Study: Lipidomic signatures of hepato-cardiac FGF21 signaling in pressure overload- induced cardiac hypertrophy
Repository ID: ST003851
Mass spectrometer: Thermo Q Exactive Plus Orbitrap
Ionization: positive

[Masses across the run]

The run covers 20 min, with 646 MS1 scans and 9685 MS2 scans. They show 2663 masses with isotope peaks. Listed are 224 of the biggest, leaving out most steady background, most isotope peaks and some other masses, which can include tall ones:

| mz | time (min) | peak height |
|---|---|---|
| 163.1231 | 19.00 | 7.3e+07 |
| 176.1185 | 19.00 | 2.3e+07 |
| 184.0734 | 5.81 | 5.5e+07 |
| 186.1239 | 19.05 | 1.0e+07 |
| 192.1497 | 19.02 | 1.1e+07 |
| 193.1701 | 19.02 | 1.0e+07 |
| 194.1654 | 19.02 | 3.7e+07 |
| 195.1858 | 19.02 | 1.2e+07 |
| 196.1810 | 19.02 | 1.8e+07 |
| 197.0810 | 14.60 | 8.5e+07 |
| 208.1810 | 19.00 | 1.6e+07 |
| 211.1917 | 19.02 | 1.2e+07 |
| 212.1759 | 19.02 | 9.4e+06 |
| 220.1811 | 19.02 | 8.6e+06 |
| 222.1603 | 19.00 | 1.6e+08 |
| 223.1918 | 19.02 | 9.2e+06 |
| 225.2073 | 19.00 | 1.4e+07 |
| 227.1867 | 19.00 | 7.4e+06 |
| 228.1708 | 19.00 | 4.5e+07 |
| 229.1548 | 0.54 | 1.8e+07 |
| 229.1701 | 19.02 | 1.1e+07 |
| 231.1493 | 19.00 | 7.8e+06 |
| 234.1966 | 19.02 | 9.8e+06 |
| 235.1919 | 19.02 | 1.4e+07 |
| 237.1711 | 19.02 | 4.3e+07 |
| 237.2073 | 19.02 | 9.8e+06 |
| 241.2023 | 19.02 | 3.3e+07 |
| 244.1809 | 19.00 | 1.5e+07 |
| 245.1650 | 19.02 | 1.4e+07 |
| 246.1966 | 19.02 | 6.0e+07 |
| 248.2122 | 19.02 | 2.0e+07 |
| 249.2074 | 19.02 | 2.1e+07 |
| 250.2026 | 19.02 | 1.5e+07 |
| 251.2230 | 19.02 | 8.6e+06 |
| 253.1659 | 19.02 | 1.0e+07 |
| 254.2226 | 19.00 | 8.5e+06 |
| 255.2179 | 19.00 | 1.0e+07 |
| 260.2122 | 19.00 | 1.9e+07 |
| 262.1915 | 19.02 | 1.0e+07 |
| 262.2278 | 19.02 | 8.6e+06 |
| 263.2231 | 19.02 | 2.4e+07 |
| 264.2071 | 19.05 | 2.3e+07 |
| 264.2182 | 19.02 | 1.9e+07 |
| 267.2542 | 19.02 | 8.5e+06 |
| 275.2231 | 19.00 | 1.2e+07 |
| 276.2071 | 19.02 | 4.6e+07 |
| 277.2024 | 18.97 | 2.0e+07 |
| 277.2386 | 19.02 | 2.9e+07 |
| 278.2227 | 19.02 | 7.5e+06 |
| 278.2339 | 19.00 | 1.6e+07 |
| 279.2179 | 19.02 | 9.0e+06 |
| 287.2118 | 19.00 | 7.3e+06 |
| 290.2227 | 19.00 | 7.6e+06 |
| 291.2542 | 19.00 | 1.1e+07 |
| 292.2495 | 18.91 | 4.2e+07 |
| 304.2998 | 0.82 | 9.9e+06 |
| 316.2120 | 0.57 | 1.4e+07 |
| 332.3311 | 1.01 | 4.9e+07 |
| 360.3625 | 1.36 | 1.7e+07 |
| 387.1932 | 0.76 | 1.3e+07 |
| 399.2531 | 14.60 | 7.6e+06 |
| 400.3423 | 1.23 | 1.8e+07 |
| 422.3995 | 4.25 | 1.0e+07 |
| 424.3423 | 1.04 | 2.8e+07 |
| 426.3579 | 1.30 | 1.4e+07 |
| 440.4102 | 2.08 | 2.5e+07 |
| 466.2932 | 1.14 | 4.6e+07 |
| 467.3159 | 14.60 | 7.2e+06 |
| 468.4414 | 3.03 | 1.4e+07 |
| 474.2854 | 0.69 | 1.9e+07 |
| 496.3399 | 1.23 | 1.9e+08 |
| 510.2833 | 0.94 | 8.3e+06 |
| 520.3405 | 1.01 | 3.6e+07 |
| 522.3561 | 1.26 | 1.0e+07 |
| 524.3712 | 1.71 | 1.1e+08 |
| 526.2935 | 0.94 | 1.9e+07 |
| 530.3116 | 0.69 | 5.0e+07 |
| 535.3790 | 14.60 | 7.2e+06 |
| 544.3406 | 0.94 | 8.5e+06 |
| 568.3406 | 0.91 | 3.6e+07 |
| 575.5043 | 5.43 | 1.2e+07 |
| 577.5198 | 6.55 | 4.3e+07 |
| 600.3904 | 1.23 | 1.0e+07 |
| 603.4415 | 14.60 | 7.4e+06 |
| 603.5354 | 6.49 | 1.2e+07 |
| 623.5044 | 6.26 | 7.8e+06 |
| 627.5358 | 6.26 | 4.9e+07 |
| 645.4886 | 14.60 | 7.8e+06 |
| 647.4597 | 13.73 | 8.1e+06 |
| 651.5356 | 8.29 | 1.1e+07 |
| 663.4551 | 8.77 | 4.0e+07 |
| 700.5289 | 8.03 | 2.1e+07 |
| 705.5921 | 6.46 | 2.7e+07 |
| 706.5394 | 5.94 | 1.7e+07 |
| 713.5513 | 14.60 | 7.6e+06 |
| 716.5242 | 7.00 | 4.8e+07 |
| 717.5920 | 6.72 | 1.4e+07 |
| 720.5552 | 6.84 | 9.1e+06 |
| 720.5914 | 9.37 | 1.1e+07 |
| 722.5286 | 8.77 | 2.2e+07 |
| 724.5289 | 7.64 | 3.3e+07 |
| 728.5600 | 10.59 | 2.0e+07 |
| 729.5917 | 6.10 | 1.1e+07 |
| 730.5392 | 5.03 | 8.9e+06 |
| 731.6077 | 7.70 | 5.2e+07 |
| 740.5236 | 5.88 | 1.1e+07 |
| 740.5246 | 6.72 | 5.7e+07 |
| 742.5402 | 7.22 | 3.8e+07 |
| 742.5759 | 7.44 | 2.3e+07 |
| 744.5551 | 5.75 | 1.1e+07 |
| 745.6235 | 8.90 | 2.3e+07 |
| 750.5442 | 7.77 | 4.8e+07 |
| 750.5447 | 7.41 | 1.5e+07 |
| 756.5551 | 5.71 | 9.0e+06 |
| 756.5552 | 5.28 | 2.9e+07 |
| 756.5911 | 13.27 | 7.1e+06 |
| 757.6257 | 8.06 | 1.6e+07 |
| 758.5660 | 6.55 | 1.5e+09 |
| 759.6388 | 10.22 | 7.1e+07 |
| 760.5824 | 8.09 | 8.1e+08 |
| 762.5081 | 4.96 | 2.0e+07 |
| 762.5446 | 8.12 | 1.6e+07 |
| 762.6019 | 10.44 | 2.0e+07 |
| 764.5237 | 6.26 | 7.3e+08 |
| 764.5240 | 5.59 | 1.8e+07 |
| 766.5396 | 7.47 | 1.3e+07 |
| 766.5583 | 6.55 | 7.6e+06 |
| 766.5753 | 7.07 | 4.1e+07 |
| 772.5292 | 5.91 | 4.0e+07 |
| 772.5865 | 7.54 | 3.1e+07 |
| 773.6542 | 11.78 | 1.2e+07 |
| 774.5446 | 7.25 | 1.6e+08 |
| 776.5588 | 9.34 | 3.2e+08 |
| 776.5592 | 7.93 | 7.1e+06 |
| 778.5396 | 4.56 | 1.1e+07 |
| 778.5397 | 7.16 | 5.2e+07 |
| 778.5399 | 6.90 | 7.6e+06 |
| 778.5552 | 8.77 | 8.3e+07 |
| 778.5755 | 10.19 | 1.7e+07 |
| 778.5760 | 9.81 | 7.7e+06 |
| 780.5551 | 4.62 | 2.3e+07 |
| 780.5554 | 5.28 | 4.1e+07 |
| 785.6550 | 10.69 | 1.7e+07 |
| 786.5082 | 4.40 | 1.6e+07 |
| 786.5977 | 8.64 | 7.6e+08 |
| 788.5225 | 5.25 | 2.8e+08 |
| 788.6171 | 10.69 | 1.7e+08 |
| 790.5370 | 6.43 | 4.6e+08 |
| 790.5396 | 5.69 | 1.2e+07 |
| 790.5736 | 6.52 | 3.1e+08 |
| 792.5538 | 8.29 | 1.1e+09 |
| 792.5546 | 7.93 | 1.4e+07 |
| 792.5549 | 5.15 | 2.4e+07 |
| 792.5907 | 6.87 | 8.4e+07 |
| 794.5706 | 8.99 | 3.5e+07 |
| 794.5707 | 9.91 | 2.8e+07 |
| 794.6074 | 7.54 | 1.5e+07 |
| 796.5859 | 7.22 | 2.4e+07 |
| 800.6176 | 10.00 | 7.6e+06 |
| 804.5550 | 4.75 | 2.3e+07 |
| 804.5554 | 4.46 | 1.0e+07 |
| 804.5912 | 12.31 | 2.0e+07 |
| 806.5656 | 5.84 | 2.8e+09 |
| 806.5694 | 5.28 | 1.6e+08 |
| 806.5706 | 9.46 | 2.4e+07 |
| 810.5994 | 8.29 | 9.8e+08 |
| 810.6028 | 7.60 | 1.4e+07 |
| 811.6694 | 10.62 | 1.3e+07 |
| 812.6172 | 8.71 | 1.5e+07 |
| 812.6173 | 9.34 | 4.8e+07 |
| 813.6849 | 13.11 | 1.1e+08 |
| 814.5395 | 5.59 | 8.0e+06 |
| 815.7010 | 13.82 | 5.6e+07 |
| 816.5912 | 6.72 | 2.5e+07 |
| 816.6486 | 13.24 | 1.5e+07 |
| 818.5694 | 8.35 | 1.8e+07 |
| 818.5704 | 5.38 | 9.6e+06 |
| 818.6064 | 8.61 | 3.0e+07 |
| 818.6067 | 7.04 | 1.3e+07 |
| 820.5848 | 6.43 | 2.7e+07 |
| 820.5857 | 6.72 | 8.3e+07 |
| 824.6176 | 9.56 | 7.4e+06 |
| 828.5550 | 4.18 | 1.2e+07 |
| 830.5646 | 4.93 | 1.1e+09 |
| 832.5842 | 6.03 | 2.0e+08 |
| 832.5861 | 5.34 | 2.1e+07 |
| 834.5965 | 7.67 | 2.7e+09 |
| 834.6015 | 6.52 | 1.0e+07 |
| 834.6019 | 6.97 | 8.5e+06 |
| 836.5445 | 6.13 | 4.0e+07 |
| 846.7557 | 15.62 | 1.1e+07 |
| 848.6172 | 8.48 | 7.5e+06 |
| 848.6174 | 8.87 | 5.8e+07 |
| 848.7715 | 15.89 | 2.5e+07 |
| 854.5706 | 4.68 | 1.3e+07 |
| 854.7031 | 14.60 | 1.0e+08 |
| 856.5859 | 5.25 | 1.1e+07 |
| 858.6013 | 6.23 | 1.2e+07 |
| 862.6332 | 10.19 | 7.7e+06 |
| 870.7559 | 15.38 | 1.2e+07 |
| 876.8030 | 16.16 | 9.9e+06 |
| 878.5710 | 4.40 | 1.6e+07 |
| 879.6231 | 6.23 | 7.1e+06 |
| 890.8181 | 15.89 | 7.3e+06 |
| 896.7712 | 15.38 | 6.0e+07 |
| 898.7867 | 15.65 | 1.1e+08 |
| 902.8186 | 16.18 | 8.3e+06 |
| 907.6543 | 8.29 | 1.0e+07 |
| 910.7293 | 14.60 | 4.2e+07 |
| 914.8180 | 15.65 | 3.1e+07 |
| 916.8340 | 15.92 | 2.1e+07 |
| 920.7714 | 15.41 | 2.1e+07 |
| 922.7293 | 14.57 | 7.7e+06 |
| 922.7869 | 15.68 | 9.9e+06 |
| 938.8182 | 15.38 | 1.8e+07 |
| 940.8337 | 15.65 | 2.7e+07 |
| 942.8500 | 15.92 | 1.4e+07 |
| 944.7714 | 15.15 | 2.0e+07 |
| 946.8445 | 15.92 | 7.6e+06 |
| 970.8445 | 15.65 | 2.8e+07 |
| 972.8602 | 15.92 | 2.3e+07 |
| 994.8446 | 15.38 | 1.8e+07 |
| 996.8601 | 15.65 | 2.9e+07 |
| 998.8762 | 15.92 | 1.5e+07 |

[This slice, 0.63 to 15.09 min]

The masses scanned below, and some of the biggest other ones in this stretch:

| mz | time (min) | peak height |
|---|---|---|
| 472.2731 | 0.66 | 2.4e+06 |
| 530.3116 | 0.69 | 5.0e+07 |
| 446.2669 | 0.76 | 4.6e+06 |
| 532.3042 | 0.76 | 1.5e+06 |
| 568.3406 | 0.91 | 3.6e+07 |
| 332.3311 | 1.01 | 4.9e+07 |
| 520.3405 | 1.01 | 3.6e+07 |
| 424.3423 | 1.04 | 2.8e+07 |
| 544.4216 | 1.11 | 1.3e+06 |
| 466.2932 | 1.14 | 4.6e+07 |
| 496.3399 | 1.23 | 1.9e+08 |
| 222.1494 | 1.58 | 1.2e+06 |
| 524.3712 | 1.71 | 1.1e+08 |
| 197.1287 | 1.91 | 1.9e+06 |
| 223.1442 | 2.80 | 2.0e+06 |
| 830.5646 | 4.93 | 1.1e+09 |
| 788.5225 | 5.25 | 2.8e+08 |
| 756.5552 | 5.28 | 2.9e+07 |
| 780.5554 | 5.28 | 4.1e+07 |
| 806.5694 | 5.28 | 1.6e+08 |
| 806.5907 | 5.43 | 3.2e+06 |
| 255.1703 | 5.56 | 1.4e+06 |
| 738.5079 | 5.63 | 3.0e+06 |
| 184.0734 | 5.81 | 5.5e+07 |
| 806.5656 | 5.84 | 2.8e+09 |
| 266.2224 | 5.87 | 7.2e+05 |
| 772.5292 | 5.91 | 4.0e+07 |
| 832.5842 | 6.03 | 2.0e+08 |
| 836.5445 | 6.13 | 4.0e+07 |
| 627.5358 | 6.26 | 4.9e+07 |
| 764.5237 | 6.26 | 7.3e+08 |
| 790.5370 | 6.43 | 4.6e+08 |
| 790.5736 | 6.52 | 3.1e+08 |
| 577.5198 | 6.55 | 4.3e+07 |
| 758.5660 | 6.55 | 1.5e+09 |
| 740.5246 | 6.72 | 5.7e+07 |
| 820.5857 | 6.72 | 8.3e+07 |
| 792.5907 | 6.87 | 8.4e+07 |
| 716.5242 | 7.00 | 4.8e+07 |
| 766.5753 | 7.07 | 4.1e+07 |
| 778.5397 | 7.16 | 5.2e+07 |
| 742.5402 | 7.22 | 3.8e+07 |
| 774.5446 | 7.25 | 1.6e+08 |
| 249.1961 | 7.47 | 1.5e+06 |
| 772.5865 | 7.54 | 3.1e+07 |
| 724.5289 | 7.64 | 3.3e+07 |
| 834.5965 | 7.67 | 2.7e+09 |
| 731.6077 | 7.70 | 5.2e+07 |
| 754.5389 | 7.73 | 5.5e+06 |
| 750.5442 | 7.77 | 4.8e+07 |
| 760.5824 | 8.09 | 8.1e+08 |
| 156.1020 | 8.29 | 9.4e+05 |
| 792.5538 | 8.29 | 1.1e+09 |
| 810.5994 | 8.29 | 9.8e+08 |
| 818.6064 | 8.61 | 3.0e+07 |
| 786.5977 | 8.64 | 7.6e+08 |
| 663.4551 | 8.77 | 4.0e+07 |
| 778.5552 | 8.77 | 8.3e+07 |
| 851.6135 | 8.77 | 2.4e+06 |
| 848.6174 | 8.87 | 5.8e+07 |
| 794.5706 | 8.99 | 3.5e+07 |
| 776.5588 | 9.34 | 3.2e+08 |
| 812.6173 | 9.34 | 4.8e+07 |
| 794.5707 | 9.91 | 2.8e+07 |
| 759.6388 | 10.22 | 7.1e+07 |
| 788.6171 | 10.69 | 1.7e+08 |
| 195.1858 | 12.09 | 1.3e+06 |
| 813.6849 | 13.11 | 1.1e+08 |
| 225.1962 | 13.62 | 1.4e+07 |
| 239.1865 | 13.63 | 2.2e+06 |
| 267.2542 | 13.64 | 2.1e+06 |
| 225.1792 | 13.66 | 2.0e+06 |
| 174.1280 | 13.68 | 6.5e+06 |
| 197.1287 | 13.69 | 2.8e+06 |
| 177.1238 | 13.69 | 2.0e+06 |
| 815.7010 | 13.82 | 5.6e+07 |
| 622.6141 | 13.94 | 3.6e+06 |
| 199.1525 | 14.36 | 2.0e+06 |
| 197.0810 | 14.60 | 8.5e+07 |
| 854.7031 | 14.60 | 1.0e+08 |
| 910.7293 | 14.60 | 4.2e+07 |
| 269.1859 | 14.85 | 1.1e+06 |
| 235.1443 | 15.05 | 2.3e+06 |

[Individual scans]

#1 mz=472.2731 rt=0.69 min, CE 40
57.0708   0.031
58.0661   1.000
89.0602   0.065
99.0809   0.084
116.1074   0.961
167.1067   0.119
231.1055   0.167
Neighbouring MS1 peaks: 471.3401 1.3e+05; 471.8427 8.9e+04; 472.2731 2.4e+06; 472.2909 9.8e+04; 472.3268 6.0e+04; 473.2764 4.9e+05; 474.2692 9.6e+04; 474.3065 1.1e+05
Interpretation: Small ions: 116.1074 C6H14NO+, 99.0809 C6H11O+, 89.0602 C4H9O2+. Formula: undetermined. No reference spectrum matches.

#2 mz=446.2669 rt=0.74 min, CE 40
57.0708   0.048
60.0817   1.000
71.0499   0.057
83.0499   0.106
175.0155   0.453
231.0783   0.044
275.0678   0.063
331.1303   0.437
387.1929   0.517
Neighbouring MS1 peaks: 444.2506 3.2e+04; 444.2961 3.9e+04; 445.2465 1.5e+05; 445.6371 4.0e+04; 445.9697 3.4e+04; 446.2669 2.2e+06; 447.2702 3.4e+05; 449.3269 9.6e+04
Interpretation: Small ions: 83.0499 C5H7O+, 71.0499 C4H7O+. Formula: undetermined. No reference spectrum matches.

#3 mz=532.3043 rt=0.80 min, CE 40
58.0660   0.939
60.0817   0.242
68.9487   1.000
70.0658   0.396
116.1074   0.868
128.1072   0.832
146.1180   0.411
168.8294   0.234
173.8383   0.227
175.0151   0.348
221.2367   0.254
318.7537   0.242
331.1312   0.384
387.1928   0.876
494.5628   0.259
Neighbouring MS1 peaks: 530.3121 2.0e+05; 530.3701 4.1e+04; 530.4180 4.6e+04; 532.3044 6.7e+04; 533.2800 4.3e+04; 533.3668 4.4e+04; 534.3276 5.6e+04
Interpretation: Small ions: 146.1180 C7H16NO2+, 116.1074 C6H14NO+, 70.0658 C4H8N+, 60.0817 C3H10N+, 58.0660 C3H8N+. Possible markers: 70.0658 (proline immonium). Formula: undetermined. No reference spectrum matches.

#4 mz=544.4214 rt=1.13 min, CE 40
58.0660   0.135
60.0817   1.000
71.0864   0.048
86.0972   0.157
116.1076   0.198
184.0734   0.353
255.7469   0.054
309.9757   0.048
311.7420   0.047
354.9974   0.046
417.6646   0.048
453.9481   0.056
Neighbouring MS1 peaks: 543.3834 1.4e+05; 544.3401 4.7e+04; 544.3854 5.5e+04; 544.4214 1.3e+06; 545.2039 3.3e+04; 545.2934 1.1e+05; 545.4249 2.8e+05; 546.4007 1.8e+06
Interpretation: Small ions: 116.1076 C6H14NO+, 86.0972 C5H12N+, 58.0660 C3H8N+. Formula: undetermined. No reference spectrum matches.

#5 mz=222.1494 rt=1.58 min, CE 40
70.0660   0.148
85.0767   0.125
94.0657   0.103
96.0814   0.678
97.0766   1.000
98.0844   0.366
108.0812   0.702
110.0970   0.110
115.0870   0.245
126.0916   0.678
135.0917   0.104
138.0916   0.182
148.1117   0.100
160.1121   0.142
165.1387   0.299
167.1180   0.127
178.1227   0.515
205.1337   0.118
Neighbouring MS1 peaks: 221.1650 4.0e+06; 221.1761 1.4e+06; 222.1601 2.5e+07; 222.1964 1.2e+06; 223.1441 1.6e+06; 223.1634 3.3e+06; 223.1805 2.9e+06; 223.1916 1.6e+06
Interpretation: Ion formula probably C13H20NO2+. This spectrum alone may not be enough to confirm it. Estimated probability 0.81. The spectrum may be mixed.
Peak formulas, by exact mass: 70.0660 = C4H8N+; 94.0657 = C6H8N+; 96.0814 = C6H10N+; 108.0812 = C7H10N+; 110.0970 = C7H12N+; 126.0916 = C7H12NO+; 138.0916 = C8H12NO+; 160.1121 = C11H14N+; 178.1227 = C11H16NO+

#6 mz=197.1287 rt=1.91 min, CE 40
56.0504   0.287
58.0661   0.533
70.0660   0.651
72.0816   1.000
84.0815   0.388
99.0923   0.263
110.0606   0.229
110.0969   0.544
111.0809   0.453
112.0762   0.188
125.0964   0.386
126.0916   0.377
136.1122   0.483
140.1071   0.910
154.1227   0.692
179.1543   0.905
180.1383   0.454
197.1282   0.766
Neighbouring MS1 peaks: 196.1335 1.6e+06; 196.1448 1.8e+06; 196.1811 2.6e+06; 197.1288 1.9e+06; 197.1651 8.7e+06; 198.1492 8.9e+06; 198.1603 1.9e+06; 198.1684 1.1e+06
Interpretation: Ion formula C10H17N2O2+; adduct and structure open. Estimated probability 0.95.
Peak formulas, by exact mass: 56.0504 = C3H6N+; 58.0661 = C3H8N+; 70.0660 = C4H8N+; 72.0816 = C4H10N+; 84.0815 = C5H10N+; 99.0923 = C5H11N2+; 110.0606 = C6H8NO+; 110.0969 = C7H12N+; 111.0809 = C7H11O+; 112.0762 = C6H10NO+; 125.0964 = C8H13O+; 126.0916 = C7H12NO+; 136.1122 = C9H14N+; 140.1071 = C8H14NO+; 154.1227 = C9H16NO+; 197.1282 = C10H17N2O2+ (precursor)

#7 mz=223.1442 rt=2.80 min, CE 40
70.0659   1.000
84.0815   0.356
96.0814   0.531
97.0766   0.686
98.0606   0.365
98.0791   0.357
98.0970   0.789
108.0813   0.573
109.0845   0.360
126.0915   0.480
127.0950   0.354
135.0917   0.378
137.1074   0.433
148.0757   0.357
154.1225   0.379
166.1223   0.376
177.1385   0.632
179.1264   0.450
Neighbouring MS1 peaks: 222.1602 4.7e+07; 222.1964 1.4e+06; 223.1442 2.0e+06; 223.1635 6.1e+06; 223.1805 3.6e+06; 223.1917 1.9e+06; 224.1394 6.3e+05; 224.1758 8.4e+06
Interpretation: Ion formula probably C12H19N2O2+. Estimated probability 0.54. The spectrum may be mixed.
Peak formulas, by exact mass: 70.0659 = C4H8N+; 84.0815 = C5H10N+; 96.0814 = C6H10N+; 97.0766 = C5H9N2+; 98.0606 = C5H8NO+; 98.0970 = C6H12N+; 108.0813 = C7H10N+; 126.0915 = C7H12NO+; 137.1074 = C8H13N2+; 148.0757 = C9H10NO+; 154.1225 = C9H16NO+

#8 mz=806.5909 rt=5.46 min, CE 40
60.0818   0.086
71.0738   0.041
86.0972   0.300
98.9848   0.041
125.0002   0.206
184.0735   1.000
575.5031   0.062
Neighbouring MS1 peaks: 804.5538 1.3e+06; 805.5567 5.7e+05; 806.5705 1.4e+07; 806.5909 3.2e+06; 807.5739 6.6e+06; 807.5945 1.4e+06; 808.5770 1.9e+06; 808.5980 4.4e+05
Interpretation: A weak lead: PC 35:1;O2, C43H84NO10P, [M+H]+. Estimated probability 0.56. The spectrum may be mixed.
Peak formulas, by exact mass: 60.0818 = C3H10N+; 86.0972 = C5H12N+; 98.9848 = H4O4P+; 125.0002 = C2H6O4P+; 184.0735 = C5H15NO4P+

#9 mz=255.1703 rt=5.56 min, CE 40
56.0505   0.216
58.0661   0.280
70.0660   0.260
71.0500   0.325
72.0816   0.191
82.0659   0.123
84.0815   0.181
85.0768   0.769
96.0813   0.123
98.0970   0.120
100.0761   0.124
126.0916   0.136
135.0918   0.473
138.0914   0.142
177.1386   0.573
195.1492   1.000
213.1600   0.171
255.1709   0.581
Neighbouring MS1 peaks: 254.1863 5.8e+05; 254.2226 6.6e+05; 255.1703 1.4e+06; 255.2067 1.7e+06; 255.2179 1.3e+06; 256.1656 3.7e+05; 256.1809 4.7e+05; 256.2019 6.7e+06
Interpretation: Neutral losses: C2H4O2 to 195.1492. Small ions: 100.0761 C5H10NO+, 98.0970 C6H12N+, 96.0813 C6H10N+, 85.0768 C4H9N2+, 84.0815 C5H10N+, 82.0659 C5H8N+, 72.0816 C4H10N+, 71.0500 C4H7O+, 70.0660 C4H8N+. Possible markers: 84.0815 (lysine or pipecolate immonium), 70.0660 (proline immonium). Formula: undetermined. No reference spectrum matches. The spectrum may be mixed.

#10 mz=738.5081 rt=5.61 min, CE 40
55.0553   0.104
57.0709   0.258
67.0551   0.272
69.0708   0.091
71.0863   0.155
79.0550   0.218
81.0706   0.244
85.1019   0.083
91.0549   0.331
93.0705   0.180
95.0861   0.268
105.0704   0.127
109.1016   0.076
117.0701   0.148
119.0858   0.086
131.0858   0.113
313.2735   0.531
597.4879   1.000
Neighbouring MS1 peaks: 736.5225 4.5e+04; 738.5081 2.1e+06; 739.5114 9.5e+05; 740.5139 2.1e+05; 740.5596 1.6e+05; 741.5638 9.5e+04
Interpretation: PE 36:5, C41H72NO8P, [M+H]+; phosphatidylethanolamine by its class-specific fragments. Only the total of carbons and double bonds is known.
Peak formulas, by exact mass: 55.0553 = C4H7+; 57.0709 = C4H9+; 67.0551 = C5H7+; 69.0708 = C5H9+; 71.0863 = C5H11+; 79.0550 = C6H7+; 81.0706 = C6H9+; 85.1019 = C6H13+; 91.0549 = C7H7+; 93.0705 = C7H9+; 95.0861 = C7H11+; 105.0704 = C8H9+; 109.1016 = C8H13+; 117.0701 = C9H9+; 119.0858 = C9H11+; 131.0858 = C10H11+

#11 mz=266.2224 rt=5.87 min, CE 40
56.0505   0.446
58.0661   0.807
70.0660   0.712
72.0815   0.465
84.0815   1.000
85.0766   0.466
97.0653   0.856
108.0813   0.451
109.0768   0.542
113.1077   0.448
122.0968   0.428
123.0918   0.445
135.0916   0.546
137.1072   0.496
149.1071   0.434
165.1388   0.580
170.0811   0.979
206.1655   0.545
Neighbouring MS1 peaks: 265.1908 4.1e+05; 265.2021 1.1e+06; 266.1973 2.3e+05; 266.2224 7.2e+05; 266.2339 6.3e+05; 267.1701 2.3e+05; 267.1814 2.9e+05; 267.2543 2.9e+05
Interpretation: Small ions: 123.0918 C7H11N2+, 113.1077 C6H13N2+, 109.0768 C6H9N2+, 108.0813 C7H10N+, 97.0653 C6H9O+, 85.0766 C4H9N2+, 84.0815 C5H10N+, 72.0815 C4H10N+, 70.0660 C4H8N+. Possible markers: 84.0815 (lysine or pipecolate immonium), 70.0660 (proline immonium). Formula: undetermined. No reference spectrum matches. The spectrum may be mixed.

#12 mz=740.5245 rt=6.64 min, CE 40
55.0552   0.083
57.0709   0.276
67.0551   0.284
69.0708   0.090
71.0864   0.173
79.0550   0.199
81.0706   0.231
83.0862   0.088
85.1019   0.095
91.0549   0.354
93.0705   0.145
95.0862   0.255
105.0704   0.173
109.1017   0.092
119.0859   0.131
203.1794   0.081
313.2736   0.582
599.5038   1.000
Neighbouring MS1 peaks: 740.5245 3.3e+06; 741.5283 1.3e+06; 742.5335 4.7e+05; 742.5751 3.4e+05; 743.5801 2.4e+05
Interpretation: PE 36:4, C41H74NO8P, [M+H]+; phosphatidylethanolamine by its class-specific fragments.
Peak formulas, by exact mass: 55.0552 = C4H7+; 57.0709 = C4H9+; 67.0551 = C5H7+; 69.0708 = C5H9+; 71.0864 = C5H11+; 79.0550 = C6H7+; 81.0706 = C6H9+; 83.0862 = C6H11+; 85.1019 = C6H13+; 91.0549 = C7H7+; 93.0705 = C7H9+; 95.0862 = C7H11+; 105.0704 = C8H9+; 109.1017 = C8H13+; 119.0859 = C9H11+

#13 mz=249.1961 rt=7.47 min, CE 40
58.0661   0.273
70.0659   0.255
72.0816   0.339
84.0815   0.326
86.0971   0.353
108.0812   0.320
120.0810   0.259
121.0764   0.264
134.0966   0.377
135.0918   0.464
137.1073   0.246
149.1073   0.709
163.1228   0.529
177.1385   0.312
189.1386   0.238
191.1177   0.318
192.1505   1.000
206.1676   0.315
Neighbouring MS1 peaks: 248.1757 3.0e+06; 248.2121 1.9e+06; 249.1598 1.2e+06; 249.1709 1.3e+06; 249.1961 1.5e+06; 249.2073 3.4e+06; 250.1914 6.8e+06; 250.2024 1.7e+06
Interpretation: Small ions: 121.0764 C7H9N2+, 108.0812 C7H10N+, 86.0971 C5H12N+, 84.0815 C5H10N+, 72.0816 C4H10N+, 70.0659 C4H8N+, 58.0661 C3H8N+. Possible markers: 86.0971 (leucine or isoleucine immonium), 84.0815 (lysine or pipecolate immonium), 70.0659 (proline immonium). Formula: undetermined. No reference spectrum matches. The spectrum may be mixed.

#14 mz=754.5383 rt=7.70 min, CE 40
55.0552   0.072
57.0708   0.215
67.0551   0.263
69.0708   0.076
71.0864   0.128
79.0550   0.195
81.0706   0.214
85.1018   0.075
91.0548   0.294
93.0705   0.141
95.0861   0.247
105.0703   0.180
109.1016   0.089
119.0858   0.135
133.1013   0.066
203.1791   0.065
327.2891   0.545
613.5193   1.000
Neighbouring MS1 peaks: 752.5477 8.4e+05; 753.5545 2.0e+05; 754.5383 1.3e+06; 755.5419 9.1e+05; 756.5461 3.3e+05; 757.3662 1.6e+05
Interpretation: Level 3: PE 37:4 | C42H76NO8P | [M+H]+.
Peak formulas, by exact mass: 55.0552 = C4H7+; 57.0708 = C4H9+; 67.0551 = C5H7+; 69.0708 = C5H9+; 71.0864 = C5H11+; 79.0550 = C6H7+; 81.0706 = C6H9+; 85.1018 = C6H13+; 91.0548 = C7H7+; 93.0705 = C7H9+; 95.0861 = C7H11+; 105.0703 = C8H9+; 109.1016 = C8H13+; 119.0858 = C9H11+; 133.1013 = C10H13+

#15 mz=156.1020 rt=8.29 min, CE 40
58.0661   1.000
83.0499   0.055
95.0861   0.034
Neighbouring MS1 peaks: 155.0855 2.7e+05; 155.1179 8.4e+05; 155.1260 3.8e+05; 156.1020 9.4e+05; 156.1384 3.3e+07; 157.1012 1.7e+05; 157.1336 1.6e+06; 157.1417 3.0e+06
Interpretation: Ion C8H14NO2+, likely [M+H]+ of C8H13NO2; structure open. Estimated probability 0.71. The spectrum may be mixed.
Peak formulas, by exact mass: 58.0661 = C3H8N+; 83.0499 = C5H7O+

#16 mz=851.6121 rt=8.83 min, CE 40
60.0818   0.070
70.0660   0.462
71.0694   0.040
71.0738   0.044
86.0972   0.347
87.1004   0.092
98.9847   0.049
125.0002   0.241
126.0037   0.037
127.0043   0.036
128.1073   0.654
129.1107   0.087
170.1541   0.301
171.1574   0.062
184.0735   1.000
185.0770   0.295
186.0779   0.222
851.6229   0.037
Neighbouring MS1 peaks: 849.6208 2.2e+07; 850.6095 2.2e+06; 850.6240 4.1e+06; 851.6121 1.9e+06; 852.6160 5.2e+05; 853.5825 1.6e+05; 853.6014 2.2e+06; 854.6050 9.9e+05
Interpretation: Small ions: 128.1073 C7H14NO+, 86.0972 C5H12N+, 70.0660 C4H8N+. Possible markers: 70.0660 (proline immonium). Formula: undetermined. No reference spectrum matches.

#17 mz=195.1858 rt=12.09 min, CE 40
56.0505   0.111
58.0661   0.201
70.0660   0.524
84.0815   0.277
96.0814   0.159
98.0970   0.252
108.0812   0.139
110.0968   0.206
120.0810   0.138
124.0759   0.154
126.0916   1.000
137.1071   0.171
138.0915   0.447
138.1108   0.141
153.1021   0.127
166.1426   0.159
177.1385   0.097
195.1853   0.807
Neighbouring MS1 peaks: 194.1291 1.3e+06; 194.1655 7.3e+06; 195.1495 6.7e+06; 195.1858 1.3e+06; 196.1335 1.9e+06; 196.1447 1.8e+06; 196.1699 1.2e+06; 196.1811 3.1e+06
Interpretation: Ion formula probably C12H23N2+. This spectrum alone may not be enough to confirm it. The spectrum may be mixed.

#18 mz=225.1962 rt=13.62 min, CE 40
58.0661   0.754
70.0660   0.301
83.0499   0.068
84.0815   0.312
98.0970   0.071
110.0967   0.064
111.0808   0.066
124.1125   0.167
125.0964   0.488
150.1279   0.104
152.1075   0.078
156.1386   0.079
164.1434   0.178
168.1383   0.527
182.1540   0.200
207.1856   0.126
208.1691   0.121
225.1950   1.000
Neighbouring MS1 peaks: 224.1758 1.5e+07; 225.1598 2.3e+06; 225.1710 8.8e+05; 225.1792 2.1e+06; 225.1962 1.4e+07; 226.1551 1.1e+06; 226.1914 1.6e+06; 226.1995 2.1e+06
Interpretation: Neutral losses: H2O to 207.1856. Small ions: 152.1075 C9H14NO+, 150.1279 C10H16N+, 125.0964 C8H13O+, 124.1125 C8H14N+, 111.0808 C7H11O+, 110.0967 C7H12N+, 98.0970 C6H12N+, 84.0815 C5H10N+, 83.0499 C5H7O+, 70.0660 C4H8N+. Possible markers: 84.0815 (lysine or pipecolate immonium), 70.0660 (proline immonium). Formula: undetermined. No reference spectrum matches.

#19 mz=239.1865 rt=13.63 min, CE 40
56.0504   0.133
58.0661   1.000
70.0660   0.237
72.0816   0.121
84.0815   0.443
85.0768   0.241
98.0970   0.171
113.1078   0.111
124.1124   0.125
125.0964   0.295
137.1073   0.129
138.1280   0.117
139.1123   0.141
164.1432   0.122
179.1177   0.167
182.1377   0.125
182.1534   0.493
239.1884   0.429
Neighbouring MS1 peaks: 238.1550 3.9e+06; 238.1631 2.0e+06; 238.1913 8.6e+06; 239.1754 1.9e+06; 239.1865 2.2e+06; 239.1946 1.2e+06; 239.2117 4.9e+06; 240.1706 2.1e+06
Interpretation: Small ions: 138.1280 C9H16N+, 124.1124 C8H14N+, 113.1078 C6H13N2+, 98.0970 C6H12N+, 85.0768 C4H9N2+, 84.0815 C5H10N+, 72.0816 C4H10N+, 70.0660 C4H8N+. Possible markers: 84.0815 (lysine or pipecolate immonium), 70.0660 (proline immonium). Formula: undetermined. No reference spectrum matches. The spectrum may be mixed.

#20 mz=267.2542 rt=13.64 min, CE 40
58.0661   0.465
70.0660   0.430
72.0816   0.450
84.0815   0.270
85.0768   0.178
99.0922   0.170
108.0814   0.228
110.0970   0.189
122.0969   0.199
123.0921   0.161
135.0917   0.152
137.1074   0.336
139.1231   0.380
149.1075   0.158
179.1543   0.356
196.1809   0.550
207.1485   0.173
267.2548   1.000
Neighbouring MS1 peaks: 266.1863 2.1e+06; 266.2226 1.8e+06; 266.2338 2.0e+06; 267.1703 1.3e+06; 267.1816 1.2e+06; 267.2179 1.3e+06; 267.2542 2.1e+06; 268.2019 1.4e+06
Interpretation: Small ions: 137.1074 C8H13N2+, 123.0921 C7H11N2+, 110.0970 C7H12N+, 108.0814 C7H10N+, 99.0922 C5H11N2+, 85.0768 C4H9N2+, 84.0815 C5H10N+, 72.0816 C4H10N+, 70.0660 C4H8N+. Possible markers: 84.0815 (lysine or pipecolate immonium), 70.0660 (proline immonium). Formula: undetermined. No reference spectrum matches. The spectrum may be mixed.

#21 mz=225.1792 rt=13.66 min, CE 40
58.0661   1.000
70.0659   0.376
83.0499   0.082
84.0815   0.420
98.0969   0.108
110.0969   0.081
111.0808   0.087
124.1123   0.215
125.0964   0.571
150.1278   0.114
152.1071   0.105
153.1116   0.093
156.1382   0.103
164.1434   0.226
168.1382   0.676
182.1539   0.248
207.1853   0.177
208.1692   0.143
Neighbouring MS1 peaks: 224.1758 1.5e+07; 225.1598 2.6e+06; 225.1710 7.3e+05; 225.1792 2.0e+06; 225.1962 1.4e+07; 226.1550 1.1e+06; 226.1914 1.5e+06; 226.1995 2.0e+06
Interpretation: Formula: undetermined. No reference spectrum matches. The spectrum may be mixed.

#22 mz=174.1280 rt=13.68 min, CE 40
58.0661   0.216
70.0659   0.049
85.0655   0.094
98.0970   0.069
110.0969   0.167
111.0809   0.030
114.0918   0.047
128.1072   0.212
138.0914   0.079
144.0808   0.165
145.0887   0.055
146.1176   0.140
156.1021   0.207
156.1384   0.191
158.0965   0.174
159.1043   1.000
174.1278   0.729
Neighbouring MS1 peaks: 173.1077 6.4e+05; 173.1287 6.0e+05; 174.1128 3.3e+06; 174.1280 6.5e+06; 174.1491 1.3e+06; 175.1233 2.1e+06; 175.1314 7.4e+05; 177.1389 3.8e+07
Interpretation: Ion C12H16N+, likely [M+H]+ of C12H15N; structure open. Estimated probability 0.75.
Peak formulas, by exact mass: 58.0661 = C3H8N+; 70.0659 = C4H8N+; 98.0970 = C6H12N+; 110.0969 = C7H12N+; 144.0808 = C10H10N+; 158.0965 = C11H12N+; 159.1043 = C11H13N+•; 174.1278 = C12H16N+ (precursor)
Candidates for C12H15N [M+H]+, with the chance of each: 0.10 2,3,3,5-tetramethylindole, CC1=Nc2ccc(C)cc2C1(C)C; 0.90 other

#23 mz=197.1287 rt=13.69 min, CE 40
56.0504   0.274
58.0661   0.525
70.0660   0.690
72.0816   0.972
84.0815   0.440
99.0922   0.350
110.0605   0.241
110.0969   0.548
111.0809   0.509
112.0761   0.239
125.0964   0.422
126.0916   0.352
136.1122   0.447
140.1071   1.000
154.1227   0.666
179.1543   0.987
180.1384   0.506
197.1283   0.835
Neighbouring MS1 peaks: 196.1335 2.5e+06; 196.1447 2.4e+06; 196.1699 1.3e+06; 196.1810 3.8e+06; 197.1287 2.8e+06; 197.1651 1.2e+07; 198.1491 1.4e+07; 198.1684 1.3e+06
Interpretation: Ion formula probably C10H17N2O2+. Estimated probability 0.78. The spectrum may be mixed.
Peak formulas, by exact mass: 56.0504 = C3H6N+; 58.0661 = C3H8N+; 70.0660 = C4H8N+; 72.0816 = C4H10N+; 84.0815 = C5H10N+; 99.0922 = C5H11N2+; 110.0605 = C6H8NO+; 110.0969 = C7H12N+; 111.0809 = C7H11O+; 112.0761 = C6H10NO+; 125.0964 = C8H13O+; 126.0916 = C7H12NO+; 136.1122 = C9H14N+; 140.1071 = C8H14NO+; 154.1227 = C9H16NO+; 197.1283 = C10H17N2O2+ (precursor)
Candidates for C10H16N2O2 [M+H]+, with the chance of each: 0.07 CC12CNCC(C)(CN(C=O)C1)C2=O; 0.03 4-ethyl-5-piperidin-4-yl-1,2-oxazol-3-one, CCc1c(C2CCNCC2)o[nH]c1=O; 0.90 other

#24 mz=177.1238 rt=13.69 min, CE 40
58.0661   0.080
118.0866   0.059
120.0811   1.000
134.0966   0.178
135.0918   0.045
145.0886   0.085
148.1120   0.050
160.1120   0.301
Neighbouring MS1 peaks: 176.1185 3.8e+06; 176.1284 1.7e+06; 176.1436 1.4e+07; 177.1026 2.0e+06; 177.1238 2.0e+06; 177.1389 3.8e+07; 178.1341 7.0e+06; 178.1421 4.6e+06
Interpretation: Small ions: 118.0866 C5H12NO2+. Formula: undetermined. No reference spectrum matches. The spectrum may be mixed.

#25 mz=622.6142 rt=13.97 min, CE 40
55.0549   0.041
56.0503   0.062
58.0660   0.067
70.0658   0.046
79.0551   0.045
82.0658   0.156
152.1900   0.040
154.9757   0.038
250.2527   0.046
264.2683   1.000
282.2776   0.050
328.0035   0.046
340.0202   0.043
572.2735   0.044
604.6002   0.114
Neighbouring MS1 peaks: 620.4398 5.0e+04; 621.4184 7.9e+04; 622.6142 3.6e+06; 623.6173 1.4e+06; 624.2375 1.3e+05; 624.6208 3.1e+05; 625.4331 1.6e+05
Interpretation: Ion formula C40H80NO3+; adduct and structure open. A better scan would help confirm this.

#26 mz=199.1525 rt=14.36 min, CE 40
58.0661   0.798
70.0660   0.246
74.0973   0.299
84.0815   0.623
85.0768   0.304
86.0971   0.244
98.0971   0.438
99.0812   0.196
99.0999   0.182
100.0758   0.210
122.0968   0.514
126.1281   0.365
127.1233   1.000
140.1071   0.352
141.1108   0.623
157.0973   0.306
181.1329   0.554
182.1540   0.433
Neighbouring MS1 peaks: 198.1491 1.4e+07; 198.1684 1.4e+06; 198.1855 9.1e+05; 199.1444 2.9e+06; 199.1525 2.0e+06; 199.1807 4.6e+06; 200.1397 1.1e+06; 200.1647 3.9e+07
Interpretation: Ion formula C11H20NO2+; adduct and structure open. The selected precursor is its M+1 isotope peak. Estimated probability 0.95. The spectrum may be mixed.

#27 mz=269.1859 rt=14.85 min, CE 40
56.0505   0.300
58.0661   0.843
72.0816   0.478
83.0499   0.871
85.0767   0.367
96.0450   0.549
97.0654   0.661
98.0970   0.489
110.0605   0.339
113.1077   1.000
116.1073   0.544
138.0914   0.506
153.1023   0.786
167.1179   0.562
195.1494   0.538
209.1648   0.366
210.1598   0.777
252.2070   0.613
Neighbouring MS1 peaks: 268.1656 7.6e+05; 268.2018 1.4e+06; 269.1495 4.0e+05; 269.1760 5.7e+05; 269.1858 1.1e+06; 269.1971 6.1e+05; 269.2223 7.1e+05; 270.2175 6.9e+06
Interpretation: Neutral losses: C2H4O2 to 209.1648. Small ions: 116.1073 C6H14NO+, 113.1077 C6H13N2+, 110.0605 C6H8NO+, 98.0970 C6H12N+, 97.0654 C6H9O+, 96.0450 C5H6NO+, 85.0767 C4H9N2+, 83.0499 C5H7O+, 72.0816 C4H10N+. Formula: undetermined. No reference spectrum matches. The spectrum may be mixed.

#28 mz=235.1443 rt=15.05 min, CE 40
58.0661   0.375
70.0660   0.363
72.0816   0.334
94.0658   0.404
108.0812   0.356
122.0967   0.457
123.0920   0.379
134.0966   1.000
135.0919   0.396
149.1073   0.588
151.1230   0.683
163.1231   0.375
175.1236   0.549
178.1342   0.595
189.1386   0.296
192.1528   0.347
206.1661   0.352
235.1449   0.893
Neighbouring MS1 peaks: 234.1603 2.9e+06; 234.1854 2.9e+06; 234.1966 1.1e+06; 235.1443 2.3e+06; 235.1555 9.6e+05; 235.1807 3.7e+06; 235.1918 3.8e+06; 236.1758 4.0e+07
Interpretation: Ion formula probably C13H19N2O2+. This ion alone may not settle the call. Estimated probability 0.87. The spectrum may be mixed.
Peak formulas, by exact mass: 58.0661 = C3H8N+; 70.0660 = C4H8N+; 72.0816 = C4H10N+; 94.0658 = C6H8N+; 108.0812 = C7H10N+; 123.0920 = C7H11N2+; 149.1073 = C9H13N2+; 151.1230 = C9H15N2+; 163.1231 = C10H15N2+; 175.1236 = C11H15N2+; 189.1386 = C12H17N2+; 235.1449 = C13H19N2O2+ (precursor)

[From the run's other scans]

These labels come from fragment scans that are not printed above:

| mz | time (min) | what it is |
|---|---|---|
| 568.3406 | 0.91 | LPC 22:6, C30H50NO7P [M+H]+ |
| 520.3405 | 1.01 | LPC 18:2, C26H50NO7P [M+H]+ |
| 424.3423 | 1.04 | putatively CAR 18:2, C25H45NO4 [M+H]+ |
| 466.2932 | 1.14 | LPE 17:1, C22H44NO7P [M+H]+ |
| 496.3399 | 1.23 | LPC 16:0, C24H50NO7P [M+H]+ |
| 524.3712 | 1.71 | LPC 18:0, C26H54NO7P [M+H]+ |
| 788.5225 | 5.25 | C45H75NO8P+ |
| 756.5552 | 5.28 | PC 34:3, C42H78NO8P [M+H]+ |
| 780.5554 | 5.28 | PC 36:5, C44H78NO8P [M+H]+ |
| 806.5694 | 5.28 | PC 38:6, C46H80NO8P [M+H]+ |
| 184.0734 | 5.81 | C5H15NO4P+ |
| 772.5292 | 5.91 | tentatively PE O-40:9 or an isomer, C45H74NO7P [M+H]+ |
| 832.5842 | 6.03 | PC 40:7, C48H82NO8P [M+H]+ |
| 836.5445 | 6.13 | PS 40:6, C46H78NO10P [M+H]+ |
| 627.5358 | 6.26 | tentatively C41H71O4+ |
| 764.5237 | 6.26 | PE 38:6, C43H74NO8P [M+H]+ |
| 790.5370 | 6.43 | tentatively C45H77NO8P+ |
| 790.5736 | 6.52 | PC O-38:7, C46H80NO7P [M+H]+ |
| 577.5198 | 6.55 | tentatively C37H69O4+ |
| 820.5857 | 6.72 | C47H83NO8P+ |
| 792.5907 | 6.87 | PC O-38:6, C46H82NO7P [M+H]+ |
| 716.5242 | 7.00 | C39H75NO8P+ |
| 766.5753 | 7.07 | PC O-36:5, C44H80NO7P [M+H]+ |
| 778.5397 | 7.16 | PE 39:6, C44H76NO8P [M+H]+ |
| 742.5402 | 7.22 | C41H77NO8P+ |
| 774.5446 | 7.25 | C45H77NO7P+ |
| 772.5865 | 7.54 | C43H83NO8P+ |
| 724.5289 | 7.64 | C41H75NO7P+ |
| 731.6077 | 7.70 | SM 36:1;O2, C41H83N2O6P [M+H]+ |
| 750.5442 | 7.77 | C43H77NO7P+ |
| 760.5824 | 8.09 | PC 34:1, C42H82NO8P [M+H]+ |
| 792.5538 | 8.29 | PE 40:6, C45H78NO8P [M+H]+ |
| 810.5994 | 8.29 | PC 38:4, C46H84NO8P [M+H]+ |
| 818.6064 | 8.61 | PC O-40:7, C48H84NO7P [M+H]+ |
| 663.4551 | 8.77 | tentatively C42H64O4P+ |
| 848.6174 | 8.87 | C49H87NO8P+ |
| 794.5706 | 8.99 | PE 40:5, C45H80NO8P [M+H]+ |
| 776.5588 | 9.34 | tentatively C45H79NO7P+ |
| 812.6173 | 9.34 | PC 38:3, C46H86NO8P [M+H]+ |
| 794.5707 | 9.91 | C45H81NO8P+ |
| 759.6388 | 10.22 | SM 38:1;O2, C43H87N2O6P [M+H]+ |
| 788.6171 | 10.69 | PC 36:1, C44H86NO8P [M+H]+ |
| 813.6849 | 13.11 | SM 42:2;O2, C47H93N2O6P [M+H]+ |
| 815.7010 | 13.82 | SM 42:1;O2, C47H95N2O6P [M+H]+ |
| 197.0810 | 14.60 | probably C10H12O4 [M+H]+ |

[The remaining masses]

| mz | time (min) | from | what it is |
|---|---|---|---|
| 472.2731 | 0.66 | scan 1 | unassigned |
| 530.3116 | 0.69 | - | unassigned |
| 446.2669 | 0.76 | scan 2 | unassigned |
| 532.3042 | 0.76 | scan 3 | unassigned |
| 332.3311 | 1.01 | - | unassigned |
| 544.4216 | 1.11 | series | likely a PEG-type polymer or detergent, in a series 44.026 Da apart in neutral mass |
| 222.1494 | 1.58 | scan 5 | tentatively C13H20NO2+ (the spectrum may be mixed) |
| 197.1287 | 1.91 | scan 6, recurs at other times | C10H17N2O2+ (perhaps background, or a peak's tail) |
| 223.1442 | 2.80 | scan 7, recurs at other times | tentatively C12H19N2O2+ (the spectrum may be mixed) (perhaps background, or a peak's tail) |
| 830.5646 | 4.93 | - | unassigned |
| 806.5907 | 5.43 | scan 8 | tentatively PC 35:1;O2, C43H84NO10P [M+H]+ (the spectrum may be mixed) |
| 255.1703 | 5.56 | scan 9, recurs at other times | unassigned (perhaps background, or a peak's tail) |
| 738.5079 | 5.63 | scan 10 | PE 36:5, C41H72NO8P [M+H]+ |
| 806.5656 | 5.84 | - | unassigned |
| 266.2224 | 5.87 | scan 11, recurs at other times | unassigned (perhaps background, or a peak's tail) |
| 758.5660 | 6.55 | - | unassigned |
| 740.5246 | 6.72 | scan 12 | PE 36:4, C41H74NO8P [M+H]+ |
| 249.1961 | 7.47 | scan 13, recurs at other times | unassigned (perhaps background, or a peak's tail) |
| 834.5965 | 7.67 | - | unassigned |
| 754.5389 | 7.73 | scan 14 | PE 37:4, C42H76NO8P [M+H]+ |
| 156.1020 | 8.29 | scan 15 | probably C8H13NO2 [M+H]+ (the spectrum may be mixed) |
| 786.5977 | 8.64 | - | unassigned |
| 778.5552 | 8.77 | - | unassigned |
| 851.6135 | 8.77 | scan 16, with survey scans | probably an isotope peak of 848.6174 |
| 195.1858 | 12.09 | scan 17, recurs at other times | tentatively C12H23N2+ (the spectrum may be mixed) (perhaps background, or a peak's tail) |
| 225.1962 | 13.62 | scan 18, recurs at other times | unassigned (perhaps background, or a peak's tail) |
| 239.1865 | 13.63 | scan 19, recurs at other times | unassigned (perhaps background, or a peak's tail) |
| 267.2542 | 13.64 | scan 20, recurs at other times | unassigned (perhaps background, or a peak's tail) |
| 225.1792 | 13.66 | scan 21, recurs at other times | unassigned (perhaps background, or a peak's tail) |
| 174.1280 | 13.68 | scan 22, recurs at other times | probably C12H15N [M+H]+ (perhaps background, or a peak's tail) |
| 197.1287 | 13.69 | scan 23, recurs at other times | tentatively C10H17N2O2+ (the spectrum may be mixed) (perhaps background, or a peak's tail) |
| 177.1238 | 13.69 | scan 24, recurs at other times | unassigned (perhaps background, or a peak's tail) |
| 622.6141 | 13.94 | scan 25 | probably C40H80NO3+ |
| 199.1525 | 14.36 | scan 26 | perhaps an isotope peak of C11H20NO2+ |
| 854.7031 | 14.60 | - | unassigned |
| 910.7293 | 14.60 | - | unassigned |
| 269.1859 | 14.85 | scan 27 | unassigned |
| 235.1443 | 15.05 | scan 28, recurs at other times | tentatively C13H19N2O2+ (the spectrum may be mixed) (perhaps background, or a peak's tail) |